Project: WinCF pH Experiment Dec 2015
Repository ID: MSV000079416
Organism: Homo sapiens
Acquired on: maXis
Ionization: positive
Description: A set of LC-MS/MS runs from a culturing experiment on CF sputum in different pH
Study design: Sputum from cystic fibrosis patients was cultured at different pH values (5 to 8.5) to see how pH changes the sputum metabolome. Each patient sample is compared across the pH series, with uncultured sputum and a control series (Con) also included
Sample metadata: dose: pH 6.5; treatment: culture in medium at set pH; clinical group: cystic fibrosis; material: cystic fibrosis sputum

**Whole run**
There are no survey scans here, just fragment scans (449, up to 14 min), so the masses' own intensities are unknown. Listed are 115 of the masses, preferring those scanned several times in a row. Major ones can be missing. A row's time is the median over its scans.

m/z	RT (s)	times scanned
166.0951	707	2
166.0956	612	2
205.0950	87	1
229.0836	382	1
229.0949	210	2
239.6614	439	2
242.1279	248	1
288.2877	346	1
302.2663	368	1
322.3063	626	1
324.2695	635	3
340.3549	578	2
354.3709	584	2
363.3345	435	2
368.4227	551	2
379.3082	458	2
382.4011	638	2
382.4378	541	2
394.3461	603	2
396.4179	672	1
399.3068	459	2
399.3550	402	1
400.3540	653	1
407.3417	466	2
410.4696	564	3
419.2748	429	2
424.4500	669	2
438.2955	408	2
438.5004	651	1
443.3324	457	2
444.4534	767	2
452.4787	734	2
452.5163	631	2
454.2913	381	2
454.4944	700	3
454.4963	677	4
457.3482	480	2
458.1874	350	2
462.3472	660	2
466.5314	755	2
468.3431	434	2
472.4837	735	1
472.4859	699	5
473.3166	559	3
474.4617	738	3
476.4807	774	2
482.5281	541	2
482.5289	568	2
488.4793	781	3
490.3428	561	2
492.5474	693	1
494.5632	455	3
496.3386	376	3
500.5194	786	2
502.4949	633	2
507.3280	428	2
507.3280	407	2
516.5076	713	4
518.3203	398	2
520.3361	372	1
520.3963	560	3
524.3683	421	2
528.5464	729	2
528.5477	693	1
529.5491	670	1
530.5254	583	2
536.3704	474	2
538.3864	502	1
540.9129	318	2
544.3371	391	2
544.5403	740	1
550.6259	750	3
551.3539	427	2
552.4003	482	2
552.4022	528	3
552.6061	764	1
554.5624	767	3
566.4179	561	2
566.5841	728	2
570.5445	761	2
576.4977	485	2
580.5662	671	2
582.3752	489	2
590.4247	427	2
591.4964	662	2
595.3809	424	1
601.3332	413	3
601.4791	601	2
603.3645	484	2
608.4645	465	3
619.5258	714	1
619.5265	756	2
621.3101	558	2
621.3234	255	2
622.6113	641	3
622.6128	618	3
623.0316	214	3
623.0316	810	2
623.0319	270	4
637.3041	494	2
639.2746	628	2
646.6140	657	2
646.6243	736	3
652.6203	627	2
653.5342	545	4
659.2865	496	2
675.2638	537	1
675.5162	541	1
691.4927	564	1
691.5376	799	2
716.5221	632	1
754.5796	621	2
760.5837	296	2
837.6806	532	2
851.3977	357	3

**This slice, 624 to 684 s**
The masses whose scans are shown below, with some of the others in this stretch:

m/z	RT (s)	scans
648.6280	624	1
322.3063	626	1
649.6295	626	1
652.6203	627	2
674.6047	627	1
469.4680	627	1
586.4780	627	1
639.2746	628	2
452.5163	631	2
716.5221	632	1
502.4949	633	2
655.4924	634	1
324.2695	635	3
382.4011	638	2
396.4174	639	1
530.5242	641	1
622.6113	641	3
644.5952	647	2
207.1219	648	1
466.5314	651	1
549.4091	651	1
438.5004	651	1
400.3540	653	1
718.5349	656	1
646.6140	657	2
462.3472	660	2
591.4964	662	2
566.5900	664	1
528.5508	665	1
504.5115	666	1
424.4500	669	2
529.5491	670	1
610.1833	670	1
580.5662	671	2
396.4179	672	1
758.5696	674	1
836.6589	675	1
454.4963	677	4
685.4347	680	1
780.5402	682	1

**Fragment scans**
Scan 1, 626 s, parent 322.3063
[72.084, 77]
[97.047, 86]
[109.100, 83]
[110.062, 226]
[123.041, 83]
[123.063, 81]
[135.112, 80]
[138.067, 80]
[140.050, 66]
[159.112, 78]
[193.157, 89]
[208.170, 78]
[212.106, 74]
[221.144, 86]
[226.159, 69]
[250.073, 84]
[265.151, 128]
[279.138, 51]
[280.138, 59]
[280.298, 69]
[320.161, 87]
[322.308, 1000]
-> Precursor loses C2H2O to 280.298. Small ions: 135.112 C5H15N2O2+, 109.100 C8H13+. No formula scored well. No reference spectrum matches.

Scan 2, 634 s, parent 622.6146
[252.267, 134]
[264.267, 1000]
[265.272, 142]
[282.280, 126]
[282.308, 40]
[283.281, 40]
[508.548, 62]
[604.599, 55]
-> Ion C40H80NO3+, likely [M+H]+ of C40H79NO3; structure open. Likely class: Sphingolipids. A better scan would help confirm this.
Peak assignments:
- 604.599: C40H78NO2+ loss of H2O
- 282.280: C18H36NO+
- 264.267: C18H34N+
- 252.267: C17H34N+

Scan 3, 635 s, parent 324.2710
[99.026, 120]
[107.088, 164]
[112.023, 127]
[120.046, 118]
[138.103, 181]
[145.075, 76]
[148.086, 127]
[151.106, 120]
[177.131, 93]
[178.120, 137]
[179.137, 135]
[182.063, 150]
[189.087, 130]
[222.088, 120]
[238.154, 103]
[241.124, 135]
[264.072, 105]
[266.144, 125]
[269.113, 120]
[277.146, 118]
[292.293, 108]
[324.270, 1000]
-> No formula scored well. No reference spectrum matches.

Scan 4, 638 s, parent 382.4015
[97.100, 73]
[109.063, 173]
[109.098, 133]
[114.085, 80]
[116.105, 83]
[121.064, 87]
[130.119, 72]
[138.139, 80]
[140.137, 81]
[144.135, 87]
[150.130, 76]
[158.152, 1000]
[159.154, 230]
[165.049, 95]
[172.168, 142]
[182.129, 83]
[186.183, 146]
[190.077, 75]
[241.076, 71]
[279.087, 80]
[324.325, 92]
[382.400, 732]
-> Ion formula probably C25H52NO+. A better scan would help confirm this. Some main peaks are unassigned, so the spectrum may be mixed.

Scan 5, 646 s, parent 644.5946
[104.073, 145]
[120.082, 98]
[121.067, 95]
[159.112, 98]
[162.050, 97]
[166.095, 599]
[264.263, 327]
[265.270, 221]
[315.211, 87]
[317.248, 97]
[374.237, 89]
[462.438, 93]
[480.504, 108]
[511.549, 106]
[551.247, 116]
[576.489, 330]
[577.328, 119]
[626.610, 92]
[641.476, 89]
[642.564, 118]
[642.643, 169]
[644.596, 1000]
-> Ion formula probably C40H79NNaO3+. This ion alone may not settle the call.

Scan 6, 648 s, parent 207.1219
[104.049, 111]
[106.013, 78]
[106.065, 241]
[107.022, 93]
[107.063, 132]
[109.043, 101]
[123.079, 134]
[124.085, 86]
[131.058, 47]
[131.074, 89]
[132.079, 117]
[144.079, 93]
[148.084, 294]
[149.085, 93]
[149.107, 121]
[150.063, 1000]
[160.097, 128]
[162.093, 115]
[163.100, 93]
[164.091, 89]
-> Small ions: 160.097 C7H14NO3+, 149.107 C9H13N2+, 104.049 C7H6N+. No formula scored well. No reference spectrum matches.

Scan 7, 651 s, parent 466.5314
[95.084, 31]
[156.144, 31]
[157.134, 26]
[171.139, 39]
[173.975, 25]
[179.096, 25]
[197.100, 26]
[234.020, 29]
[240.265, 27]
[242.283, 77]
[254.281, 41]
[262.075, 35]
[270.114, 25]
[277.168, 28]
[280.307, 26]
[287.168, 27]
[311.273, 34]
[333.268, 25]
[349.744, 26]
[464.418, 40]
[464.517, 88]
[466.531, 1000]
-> Ion formula probably C32H68N+.

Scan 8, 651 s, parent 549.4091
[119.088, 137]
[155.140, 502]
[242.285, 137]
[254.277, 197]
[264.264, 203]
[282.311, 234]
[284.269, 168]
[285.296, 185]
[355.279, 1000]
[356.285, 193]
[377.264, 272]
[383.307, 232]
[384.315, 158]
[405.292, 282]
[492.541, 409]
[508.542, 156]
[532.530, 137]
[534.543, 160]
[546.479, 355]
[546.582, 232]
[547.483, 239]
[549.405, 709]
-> No formula scored well. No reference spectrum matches.

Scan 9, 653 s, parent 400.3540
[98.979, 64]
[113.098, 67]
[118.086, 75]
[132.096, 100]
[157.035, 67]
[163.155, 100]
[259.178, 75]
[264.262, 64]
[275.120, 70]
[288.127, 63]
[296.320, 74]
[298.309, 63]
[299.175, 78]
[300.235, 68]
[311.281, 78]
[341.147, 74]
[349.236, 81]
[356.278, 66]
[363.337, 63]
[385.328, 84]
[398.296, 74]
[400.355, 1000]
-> Ion formula probably C27H46NO+. A better scan would help confirm this.

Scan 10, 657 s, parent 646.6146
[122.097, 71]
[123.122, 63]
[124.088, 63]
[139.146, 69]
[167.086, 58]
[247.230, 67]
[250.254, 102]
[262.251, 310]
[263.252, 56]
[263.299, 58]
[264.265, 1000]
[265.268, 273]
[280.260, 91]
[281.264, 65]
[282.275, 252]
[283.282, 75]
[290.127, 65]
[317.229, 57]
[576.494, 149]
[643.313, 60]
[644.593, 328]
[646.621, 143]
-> Ion formula probably C42H80NO3+. A better scan would help confirm this. Some main peaks are unassigned, so the spectrum may be mixed.

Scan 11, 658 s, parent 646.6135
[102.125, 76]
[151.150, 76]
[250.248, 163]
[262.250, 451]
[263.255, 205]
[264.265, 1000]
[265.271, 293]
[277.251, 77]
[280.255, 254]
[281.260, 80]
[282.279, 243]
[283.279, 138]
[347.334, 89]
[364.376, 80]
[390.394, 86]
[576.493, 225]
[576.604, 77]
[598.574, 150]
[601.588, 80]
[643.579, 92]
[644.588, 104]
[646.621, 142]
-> Ion formula probably C42H80NO3+. A better scan would help confirm this. Some main peaks are unassigned, so the spectrum may be mixed.

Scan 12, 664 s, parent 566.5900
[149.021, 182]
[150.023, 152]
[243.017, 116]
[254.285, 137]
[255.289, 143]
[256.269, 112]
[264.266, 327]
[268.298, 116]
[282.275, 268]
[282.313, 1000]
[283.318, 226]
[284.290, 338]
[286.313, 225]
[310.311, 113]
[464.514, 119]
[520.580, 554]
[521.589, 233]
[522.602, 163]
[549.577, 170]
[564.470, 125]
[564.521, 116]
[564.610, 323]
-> Precursor loses CO2 to 522.602. No formula scored well. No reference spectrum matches.

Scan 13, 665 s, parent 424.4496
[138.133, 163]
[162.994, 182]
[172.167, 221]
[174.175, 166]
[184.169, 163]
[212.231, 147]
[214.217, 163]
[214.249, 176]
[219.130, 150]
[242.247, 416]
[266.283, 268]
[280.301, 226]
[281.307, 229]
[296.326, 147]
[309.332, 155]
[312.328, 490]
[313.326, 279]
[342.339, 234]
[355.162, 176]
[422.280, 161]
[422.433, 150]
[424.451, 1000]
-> Ion formula probably C28H58NO+. Some main peaks are unassigned, so the spectrum may be mixed.

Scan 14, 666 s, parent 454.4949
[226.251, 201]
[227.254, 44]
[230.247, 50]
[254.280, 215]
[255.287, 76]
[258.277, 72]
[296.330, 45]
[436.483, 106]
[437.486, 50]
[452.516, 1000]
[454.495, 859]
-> Ion formula probably C30H64NO+. A better scan would help confirm this.

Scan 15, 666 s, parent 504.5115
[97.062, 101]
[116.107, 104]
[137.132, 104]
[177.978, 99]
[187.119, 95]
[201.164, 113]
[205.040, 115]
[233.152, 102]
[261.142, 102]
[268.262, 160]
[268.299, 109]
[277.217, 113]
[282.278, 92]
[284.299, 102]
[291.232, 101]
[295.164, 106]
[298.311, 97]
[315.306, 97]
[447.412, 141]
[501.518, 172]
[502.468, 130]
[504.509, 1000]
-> Ion formula probably C32H67NNaO+. This ion alone may not settle the call.

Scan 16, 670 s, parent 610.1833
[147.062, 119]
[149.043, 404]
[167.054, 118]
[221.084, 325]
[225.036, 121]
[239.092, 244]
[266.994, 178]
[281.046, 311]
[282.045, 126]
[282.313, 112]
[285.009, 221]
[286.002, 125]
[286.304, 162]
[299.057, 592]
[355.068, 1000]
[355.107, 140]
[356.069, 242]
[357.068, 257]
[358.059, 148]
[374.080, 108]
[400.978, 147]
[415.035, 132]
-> Reads as siloxane background ion. A better scan would help confirm this.

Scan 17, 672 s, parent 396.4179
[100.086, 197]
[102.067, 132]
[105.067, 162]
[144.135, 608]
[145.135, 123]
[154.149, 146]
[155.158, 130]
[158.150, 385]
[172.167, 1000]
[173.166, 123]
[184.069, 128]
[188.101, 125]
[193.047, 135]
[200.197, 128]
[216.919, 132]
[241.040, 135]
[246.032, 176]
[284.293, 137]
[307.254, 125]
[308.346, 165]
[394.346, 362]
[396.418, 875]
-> Ion formula probably C26H54NO+. Some main peaks are unassigned, so the spectrum may be mixed.

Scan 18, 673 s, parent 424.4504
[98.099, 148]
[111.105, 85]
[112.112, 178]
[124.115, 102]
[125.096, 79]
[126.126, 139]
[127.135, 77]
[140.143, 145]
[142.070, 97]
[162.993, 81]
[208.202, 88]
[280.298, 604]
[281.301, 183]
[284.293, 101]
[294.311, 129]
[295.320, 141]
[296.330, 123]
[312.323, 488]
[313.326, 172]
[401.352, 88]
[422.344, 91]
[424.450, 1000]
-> Ion formula probably C28H58NO+. A better scan would help confirm this.

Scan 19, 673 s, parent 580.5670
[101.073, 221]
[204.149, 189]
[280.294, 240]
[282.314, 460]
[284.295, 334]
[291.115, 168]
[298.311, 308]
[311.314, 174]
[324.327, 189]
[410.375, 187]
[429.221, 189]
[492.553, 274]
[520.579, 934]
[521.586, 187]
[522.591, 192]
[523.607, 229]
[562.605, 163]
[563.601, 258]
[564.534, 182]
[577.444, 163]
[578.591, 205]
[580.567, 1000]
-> Ranked ion formulas (unconfirmed): C37H74NO3+, score 0.40. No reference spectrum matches.

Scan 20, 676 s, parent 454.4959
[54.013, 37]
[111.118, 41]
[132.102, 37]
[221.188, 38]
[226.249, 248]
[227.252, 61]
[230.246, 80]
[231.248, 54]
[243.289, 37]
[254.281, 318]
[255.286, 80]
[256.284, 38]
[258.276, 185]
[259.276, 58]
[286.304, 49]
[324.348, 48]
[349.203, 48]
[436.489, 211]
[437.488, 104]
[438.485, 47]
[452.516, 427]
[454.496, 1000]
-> Composition C30H64NO+; not identified further. A better scan would help confirm this. Some main peaks are unassigned, so the spectrum may be mixed.

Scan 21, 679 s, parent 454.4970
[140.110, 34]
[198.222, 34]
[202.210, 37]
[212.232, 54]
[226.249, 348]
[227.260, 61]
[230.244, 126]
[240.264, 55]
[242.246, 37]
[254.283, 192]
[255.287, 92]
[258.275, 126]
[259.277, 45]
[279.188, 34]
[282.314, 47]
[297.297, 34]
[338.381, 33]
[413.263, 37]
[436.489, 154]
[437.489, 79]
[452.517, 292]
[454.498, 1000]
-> Composition C30H64NO+; not identified further. A better scan would help confirm this.

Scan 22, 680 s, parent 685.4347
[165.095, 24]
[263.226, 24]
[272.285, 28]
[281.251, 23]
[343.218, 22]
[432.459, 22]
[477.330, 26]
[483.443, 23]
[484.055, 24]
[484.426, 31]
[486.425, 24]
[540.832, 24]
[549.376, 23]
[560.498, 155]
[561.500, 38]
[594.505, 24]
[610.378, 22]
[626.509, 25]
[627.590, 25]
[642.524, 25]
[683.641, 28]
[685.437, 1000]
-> Ion formula probably C42H63NaO4P+. This ion alone may not settle the call.

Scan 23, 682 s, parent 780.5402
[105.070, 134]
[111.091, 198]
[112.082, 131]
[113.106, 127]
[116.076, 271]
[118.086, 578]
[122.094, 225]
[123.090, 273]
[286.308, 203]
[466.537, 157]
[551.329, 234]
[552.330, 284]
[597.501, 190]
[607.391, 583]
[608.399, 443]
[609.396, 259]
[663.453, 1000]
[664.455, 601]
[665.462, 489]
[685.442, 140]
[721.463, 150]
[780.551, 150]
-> Small ions: 118.086 C5H12NO2+, 105.070 C8H9+. No formula scored well. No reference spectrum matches.

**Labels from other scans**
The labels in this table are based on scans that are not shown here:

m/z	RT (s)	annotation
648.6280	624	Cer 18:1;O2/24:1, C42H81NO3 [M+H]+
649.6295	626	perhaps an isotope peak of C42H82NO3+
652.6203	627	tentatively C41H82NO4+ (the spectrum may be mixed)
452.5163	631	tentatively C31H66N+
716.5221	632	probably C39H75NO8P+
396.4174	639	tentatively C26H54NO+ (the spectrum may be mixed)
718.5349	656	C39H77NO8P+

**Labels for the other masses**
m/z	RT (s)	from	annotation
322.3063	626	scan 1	no label
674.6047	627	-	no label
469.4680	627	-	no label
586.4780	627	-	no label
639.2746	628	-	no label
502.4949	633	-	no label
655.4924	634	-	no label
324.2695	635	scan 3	no label
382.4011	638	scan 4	tentatively C25H52NO+ (the spectrum may be mixed)
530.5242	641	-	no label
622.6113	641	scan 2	probably C40H79NO3 [M+H]+
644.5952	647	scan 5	tentatively C40H79NNaO3+
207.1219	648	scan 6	no label
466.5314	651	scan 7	tentatively C32H68N+
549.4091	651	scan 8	no label
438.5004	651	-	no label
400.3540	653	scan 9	tentatively C27H46NO+
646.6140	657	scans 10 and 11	tentatively C42H80NO3+ (the spectrum may be mixed)
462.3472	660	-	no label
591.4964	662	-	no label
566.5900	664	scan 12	no label
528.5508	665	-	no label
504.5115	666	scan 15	tentatively C32H67NNaO+
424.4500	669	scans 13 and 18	tentatively C28H58NO+ (the spectrum may be mixed)
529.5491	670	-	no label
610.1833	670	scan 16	probably a siloxane background ion
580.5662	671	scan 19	no label
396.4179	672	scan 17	tentatively C26H54NO+ (the spectrum may be mixed)
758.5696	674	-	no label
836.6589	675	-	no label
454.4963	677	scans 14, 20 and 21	tentatively C30H64NO+
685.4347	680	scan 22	tentatively C42H63NaO4P+
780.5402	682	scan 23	no label